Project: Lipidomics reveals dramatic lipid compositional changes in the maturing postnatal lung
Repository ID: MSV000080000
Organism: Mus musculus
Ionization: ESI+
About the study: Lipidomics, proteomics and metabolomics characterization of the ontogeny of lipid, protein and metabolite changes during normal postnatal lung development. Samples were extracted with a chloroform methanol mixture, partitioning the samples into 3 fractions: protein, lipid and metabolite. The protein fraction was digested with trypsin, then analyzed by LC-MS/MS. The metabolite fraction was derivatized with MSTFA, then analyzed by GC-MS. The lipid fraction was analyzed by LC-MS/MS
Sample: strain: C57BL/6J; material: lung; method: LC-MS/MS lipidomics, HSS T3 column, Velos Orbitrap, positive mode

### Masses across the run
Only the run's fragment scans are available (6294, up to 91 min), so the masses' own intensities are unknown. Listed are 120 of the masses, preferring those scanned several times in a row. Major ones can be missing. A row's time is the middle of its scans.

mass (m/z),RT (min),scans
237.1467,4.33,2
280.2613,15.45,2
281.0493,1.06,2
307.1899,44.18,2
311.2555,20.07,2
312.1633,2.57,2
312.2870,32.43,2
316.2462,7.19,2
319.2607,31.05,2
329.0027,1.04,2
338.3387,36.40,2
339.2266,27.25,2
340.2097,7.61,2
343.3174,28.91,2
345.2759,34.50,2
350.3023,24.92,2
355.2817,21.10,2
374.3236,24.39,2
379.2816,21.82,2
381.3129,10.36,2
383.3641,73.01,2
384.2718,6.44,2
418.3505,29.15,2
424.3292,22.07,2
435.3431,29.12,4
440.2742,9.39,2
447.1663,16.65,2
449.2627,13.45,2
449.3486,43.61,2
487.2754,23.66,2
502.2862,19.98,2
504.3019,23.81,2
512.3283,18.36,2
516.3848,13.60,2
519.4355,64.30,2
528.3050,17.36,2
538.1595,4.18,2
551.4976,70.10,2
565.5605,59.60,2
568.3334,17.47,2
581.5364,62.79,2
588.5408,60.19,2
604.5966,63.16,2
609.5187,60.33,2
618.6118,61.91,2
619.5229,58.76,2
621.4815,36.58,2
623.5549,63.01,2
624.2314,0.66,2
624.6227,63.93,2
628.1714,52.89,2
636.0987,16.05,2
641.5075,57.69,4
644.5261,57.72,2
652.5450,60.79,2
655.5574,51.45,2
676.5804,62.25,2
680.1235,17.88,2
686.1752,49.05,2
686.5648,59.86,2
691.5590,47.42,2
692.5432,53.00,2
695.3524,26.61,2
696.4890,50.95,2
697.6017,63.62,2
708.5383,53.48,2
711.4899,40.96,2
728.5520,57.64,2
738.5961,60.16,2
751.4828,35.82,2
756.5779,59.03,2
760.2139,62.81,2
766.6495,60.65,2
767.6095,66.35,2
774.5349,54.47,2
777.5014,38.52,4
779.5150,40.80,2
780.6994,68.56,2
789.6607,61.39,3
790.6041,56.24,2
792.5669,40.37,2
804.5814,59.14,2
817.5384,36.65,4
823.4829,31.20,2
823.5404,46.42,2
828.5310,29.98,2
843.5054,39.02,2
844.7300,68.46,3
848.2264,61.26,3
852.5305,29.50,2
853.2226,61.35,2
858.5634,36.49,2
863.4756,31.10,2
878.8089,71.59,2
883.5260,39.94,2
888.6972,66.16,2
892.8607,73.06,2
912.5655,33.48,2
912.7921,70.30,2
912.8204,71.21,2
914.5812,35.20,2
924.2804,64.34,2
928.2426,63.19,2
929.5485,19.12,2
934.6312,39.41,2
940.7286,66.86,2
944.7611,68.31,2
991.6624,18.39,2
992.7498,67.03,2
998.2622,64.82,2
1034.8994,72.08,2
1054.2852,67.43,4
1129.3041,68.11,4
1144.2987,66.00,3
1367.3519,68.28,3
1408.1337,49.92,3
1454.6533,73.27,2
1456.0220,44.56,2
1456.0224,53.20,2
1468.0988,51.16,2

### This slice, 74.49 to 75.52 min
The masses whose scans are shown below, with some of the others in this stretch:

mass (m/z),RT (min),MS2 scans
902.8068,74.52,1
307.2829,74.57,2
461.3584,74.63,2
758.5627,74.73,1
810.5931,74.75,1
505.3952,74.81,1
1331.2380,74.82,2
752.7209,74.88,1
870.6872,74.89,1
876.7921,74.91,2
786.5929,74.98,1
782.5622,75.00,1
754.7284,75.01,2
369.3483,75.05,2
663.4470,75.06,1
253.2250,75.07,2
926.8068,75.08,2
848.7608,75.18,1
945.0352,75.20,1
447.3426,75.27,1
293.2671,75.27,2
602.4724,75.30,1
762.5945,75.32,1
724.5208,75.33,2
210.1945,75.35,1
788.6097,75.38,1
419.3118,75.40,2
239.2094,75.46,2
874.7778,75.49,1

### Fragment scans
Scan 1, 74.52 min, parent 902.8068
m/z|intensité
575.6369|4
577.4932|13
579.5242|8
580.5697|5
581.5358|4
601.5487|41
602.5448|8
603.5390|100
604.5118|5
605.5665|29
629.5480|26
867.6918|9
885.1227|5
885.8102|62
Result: Tentative composition C57H108NO6+. A better scan would help confirm this.
Peaks: 602.5448: C39H72NO3+; 629.5480: C41H73O4+; 885.8102: C57H107NO5+•

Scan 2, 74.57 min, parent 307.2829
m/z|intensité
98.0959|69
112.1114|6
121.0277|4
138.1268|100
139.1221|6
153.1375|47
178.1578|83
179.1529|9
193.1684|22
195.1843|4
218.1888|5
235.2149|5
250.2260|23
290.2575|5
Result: Likely formula C18H34N4 ([M+H]+, ion C18H35N4+).
Chance of each structure for C18H34N4 [M+H]+: CC1(C)CC(=NN=C2CC(C)(C)NC(C)(C)C2)CC(C)(C)N1 0.22; CCC1CC(=NN=C2CC(C)(C)NC(C)(C)C2)CC(C)(C)N1 0.09; other 0.69
Peaks: 98.0959: C6H12N+; 112.1114: C7H14N+ (C11H21N3 lost); 138.1268: C9H16N+ (C9H19N3 lost); 139.1221: C8H15N2+ (C10H20N2 lost); 153.1375: C9H17N2+ (C9H18N2 lost); 178.1578: C12H20N+ (C6H15N3 lost); 179.1529: C11H19N2+ (C7H16N2 lost); 193.1684: C12H21N2+ (C6H14N2 lost); 218.1888: C15H24N+ (C3H11N3 lost); 235.2149: C15H27N2+ (C3H8N2 lost); 250.2260: C15H28N3+ (C3H7N lost); 290.2575: C18H32N3+ (NH3 lost)

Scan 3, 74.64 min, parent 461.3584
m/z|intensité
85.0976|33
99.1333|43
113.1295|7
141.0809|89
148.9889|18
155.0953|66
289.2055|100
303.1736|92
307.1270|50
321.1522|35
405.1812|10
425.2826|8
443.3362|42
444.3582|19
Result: Tentative composition C29H49O4+. A better scan would help confirm this. Much of the strong signal is not assigned to this ion.

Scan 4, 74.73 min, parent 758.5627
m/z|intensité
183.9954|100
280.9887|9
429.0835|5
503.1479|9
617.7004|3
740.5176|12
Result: Tentative composition C42H81NO8P+. A better scan would help confirm this.

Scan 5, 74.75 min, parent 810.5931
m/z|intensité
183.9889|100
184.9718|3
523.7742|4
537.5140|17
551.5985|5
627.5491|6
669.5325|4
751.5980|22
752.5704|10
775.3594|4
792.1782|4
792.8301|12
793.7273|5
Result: Tentative composition C46H85NO8P+.

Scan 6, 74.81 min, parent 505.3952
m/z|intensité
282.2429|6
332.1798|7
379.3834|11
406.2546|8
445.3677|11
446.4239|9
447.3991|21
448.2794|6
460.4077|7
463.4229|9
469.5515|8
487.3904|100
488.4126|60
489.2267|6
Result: Tentative composition C30H53N2O4+.

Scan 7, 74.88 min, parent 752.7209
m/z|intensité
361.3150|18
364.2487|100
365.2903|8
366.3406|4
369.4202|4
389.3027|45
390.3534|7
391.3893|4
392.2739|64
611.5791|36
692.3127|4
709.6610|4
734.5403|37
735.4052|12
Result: Tentative composition C51H94NO2+. Much of the strong signal is not assigned to this ion.

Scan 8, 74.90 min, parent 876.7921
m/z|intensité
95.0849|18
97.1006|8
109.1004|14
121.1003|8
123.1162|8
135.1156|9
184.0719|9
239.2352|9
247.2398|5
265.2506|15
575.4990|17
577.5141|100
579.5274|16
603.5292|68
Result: triacylglycerol; TG 52:2; C55H102O6; [M+NH4]+.
Peaks: 95.0849: C7H11+; 97.1006: C7H13+; 109.1004: C8H13+; 121.1003: C9H13+; 123.1162: C9H15+; 135.1156: C10H15+; 239.2352: C16H31O+; 247.2398: C18H31+; 265.2506: C18H33O+; 575.4990: C37H67O4+; 577.5141: C37H69O4+; 603.5292: C39H71O4+

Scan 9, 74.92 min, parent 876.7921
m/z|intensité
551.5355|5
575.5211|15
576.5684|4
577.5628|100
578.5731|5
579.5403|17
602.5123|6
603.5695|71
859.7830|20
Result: Ion formula C55H106NO6+; adduct and structure open. A better scan would help confirm this.

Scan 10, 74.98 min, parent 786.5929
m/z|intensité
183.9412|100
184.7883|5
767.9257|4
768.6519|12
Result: Tentative composition C44H85NO8P+. A better scan would help confirm this.

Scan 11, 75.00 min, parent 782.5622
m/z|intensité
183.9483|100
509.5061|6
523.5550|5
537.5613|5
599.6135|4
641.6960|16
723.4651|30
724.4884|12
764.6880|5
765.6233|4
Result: Tentative composition C44H81NO8P+. Much of the strong signal is not assigned to this ion.

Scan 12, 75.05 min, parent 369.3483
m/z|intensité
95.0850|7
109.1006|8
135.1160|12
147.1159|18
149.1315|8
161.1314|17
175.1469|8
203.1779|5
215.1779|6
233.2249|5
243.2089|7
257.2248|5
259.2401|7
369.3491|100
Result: Ion formula C27H45+; adduct and structure open. Likely class: Steroids and steroid derivatives.
Peaks: 95.0850: C7H11+; 109.1006: C8H13+; 135.1160: C10H15+; 147.1159: C11H15+; 149.1315: C11H17+; 161.1314: C12H17+; 175.1469: C13H19+ (C14H26 lost); 203.1779: C15H23+ (C12H22 lost); 215.1779: C16H23+ (C11H22 lost); 233.2249: C17H29+ (C10H16 lost); 243.2089: C18H27+ (C9H18 lost); 257.2248: C19H29+ (C8H16 lost); 259.2401: C19H31+ (C8H14 lost); 369.3491: C27H45+ (precursor)

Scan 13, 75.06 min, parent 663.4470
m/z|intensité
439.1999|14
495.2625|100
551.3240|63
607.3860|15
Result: [M+H]+ of C42H63O4P; probably Tris(2,4-di-tert-butylphenyl)phosphate, CC(C)(C)c1ccc(OP(=O)(Oc2ccc(C(C)(C)C)cc2C(C)(C)C)Oc2ccc(C(C)(C)C)cc2C(C)(C)C)c(C(C)(C)C)c1 or a near isomer. Likely class: Organic phosphoric acids and derivatives.
Chance of each structure for C42H63O4P [M+H]+: Tris(2,4-di-tert-butylphenyl)phosphate, CC(C)(C)c1ccc(OP(=O)(Oc2ccc(C(C)(C)C)cc2C(C)(C)C)Oc2ccc(C(C)(C)C)cc2C(C)(C)C)c(C(C)(C)C)c1 0.40; tris(3,5-ditert-butylphenyl) phosphate, CC(C)(C)c1cc(OP(=O)(Oc2cc(C(C)(C)C)cc(C(C)(C)C)c2)Oc2cc(C(C)(C)C)cc(C(C)(C)C)c2)cc(C(C)(C)C)c1 0.04; other 0.56
Peaks: 439.1999: C26H32O4P+; 495.2625: C30H40O4P+ (C12H24 lost); 551.3240: C34H48O4P+ (C8H16 lost); 607.3860: C38H56O4P+ (C4H8 lost)

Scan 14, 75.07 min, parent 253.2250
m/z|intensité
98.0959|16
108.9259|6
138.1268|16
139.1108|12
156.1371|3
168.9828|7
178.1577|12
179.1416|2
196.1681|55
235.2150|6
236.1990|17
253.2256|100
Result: Ion formula C15H29N2O+; adduct and structure open.
Peaks: 98.0959: C6H12N+ (C9H17NO lost); 138.1268: C9H16N+ (C6H13NO lost); 139.1108: C9H15O+ (C6H14N2 lost); 156.1371: C9H18NO+ (C6H11N lost); 178.1577: C12H20N+ (C3H9NO lost); 196.1681: C12H22NO+ (C3H7N lost); 235.2150: C15H27N2+ (H2O lost); 236.1990: C15H26NO+ (NH3 lost); 253.2256: C15H29N2O+ (precursor)

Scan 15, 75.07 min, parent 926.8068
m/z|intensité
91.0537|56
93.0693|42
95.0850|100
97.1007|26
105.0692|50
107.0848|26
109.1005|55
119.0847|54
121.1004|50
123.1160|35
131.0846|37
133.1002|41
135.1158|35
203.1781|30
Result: Tentative composition C59H108NO6+.
Peaks: 91.0537: C7H7+; 93.0693: C7H9+; 95.0850: C7H11+; 97.1007: C7H13+; 105.0692: C8H9+; 107.0848: C8H11+; 109.1005: C8H13+; 119.0847: C9H11+; 121.1004: C9H13+; 123.1160: C9H15+; 131.0846: C10H11+; 133.1002: C10H13+; 135.1158: C10H15+; 203.1781: C15H23+

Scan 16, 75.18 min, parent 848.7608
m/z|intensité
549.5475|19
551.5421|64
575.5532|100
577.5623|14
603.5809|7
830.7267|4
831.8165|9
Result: Ion formula C53H102NO6+; adduct and structure open. A better scan would help confirm this.

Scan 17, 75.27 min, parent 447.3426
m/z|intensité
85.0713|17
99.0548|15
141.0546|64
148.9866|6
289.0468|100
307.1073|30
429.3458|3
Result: Ion formula C28H47O4+; adduct and structure open. A better scan would help confirm this. Much of the strong signal is not assigned to this ion.

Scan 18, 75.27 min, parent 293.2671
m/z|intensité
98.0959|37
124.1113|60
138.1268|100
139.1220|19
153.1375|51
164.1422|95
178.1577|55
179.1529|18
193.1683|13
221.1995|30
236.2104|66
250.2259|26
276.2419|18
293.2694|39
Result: Likely formula C17H32N4 ([M+H]+, ion C17H33N4+).
Peaks: 98.0959: C6H12N+ (C11H21N3 lost); 124.1113: C8H14N+ (C9H19N3 lost); 138.1268: C9H16N+ (C8H17N3 lost); 139.1220: C8H15N2+ (C9H18N2 lost); 153.1375: C9H17N2+ (C8H16N2 lost); 164.1422: C11H18N+ (C6H15N3 lost); 178.1577: C12H20N+ (C5H13N3 lost); 179.1529: C11H19N2+ (C6H14N2 lost); 193.1683: C12H21N2+ (C5H12N2 lost); 221.1995: C14H25N2+ (C3H8N2 lost); 236.2104: C14H26N3+ (C3H7N lost); 250.2259: C15H28N3+ (C2H5N lost); 276.2419: C17H30N3+ (NH3 lost); 293.2694: C17H33N4+ (precursor)

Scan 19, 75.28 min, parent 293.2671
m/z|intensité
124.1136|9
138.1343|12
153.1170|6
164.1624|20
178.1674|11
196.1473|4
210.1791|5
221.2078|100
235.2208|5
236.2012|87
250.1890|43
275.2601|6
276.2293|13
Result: Ion formula C17H33N4+; adduct and structure open. A better scan would help confirm this. Much of the strong signal is not assigned to this ion.

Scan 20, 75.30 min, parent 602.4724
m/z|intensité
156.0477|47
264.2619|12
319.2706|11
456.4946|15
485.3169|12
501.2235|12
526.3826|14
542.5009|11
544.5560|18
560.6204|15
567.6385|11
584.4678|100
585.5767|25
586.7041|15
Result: Tentative composition C37H64NO5+.

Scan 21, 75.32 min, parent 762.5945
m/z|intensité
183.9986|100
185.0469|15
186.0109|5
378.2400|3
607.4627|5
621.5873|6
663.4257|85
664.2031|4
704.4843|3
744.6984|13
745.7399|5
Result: Probably PE 37:0, C42H84NO8P, as [M+H]+.

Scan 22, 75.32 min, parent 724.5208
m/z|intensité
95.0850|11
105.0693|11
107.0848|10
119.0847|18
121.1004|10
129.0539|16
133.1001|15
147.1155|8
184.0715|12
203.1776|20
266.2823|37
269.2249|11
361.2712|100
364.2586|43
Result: Ion formula C41H75NO7P+; adduct and structure open. Likely class: Glycerophospholipids.
Peaks: 95.0850: C7H11+; 105.0693: C8H9+; 107.0848: C8H11+; 119.0847: C9H11+; 121.1004: C9H13+; 129.0539: C6H9O3+; 133.1001: C10H13+; 147.1155: C11H15+; 184.0715: C5H15NO4P+; 203.1776: C15H23+; 266.2823: C18H36N+; 269.2249: C20H29+; 361.2712: C23H37O3+; 364.2586: C18H39NO4P+

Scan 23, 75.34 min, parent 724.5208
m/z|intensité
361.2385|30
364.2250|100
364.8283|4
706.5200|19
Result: Ion formula C41H75NO7P+; adduct and structure open. Likely class: Glycerophospholipids. A better scan would help confirm this.
Peaks: 361.2385: C25H31NO+•; 364.2250: C24H30NO2+

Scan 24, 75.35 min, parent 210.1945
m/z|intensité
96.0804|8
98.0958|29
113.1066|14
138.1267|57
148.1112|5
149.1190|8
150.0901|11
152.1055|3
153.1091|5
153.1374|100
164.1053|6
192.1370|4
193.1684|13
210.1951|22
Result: Likely formula C12H23N3 ([M+H]+, ion C12H24N3+).
Peaks: 96.0804: C6H10N+ (C6H14N2 lost); 98.0958: C6H12N+ (C6H12N2 lost); 113.1066: C6H13N2+ (C6H11N lost); 138.1267: C9H16N+ (C3H8N2 lost); 153.1374: C9H17N2+ (C3H7N lost); 193.1684: C12H21N2+ (NH3 lost); 210.1951: C12H24N3+ (precursor)

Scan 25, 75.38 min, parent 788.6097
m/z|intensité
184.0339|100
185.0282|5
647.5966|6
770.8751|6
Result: Tentative composition C44H87NO8P+.

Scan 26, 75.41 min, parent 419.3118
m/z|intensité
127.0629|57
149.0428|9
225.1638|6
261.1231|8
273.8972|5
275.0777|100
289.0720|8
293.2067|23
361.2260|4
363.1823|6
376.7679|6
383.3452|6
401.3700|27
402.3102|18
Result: Ion formula C26H43O4+; adduct and structure open. A better scan would help confirm this. Much of the strong signal is not assigned to this ion.

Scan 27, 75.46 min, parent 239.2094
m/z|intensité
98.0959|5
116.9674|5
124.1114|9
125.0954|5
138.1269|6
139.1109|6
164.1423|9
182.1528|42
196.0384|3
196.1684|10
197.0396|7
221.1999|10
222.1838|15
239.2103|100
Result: Ion formula C14H27N2O+; adduct and structure open.
Peaks: 98.0959: C6H12N+ (C8H15NO lost); 124.1114: C8H14N+ (C6H13NO lost); 125.0954: C8H13O+ (C6H14N2 lost); 138.1269: C9H16N+ (C5H11NO lost); 139.1109: C9H15O+ (C5H12N2 lost); 164.1423: C11H18N+ (C3H9NO lost); 182.1528: C11H20NO+ (C3H7N lost); 196.1684: C12H22NO+ (C2H5N lost); 221.1999: C14H25N2+ (H2O lost); 222.1838: C14H24NO+ (NH3 lost); 239.2103: C14H27N2O+ (precursor)

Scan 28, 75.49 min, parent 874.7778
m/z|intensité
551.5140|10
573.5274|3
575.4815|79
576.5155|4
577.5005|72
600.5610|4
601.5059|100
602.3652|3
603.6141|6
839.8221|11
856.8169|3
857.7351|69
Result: Tentative composition C55H104NO6+.

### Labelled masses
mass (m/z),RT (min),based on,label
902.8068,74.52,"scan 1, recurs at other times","tentatively C57H108NO6+ (perhaps background, or a peak's tail)"
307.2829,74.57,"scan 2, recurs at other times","probably C18H34N4 [M+H]+ (perhaps background, or a peak's tail)"
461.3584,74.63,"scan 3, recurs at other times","tentatively C29H49O4+ (the spectrum may be mixed) (perhaps background, or a peak's tail)"
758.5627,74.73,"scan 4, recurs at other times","tentatively C42H81NO8P+ (perhaps background, or a peak's tail)"
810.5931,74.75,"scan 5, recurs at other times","tentatively C46H85NO8P+ (perhaps background, or a peak's tail)"
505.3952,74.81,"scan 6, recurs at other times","tentatively C30H53N2O4+ (perhaps background, or a peak's tail)"
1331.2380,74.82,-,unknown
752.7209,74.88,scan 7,tentatively C51H94NO2+ (the spectrum may be mixed)
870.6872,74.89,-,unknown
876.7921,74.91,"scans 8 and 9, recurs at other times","TG 52:2, C55H102O6 [M+NH4]+ (perhaps background, or a peak's tail)"
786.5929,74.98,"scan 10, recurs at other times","tentatively C44H85NO8P+ (perhaps background, or a peak's tail)"
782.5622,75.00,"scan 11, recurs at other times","tentatively C44H81NO8P+ (the spectrum may be mixed) (perhaps background, or a peak's tail)"
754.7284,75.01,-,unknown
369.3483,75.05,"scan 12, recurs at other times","C27H45+ (perhaps background, or a peak's tail)"
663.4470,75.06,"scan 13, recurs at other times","likely Tris(2,4-di-tert-butylphenyl)phosphate or an isomer, C42H63O4P [M+H]+, usually a lab contaminant (perhaps background, or a peak's tail)"
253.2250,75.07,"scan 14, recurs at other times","C15H29N2O+ (perhaps background, or a peak's tail)"
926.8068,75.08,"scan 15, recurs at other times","tentatively C59H108NO6+ (perhaps background, or a peak's tail)"
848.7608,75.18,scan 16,probably C53H102NO6+
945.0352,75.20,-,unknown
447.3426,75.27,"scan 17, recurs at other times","probably C28H47O4+ (the spectrum may be mixed) (perhaps background, or a peak's tail)"
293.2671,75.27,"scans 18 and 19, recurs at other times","probably C17H32N4 [M+H]+ (perhaps background, or a peak's tail)"
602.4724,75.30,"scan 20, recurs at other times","tentatively C37H64NO5+ (perhaps background, or a peak's tail)"
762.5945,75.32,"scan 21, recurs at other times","likely PE 37:0, C42H84NO8P [M+H]+ (perhaps background, or a peak's tail)"
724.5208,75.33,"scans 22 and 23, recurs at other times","C41H75NO7P+ (perhaps background, or a peak's tail)"
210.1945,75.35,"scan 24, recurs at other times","probably C12H23N3 [M+H]+ (perhaps background, or a peak's tail)"
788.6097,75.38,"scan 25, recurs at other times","tentatively C44H87NO8P+ (perhaps background, or a peak's tail)"
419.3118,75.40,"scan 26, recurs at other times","probably C26H43O4+ (the spectrum may be mixed) (perhaps background, or a peak's tail)"
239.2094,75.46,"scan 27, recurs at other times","C14H27N2O+ (perhaps background, or a peak's tail)"
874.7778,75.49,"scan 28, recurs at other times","tentatively C55H104NO6+ (perhaps background, or a peak's tail)"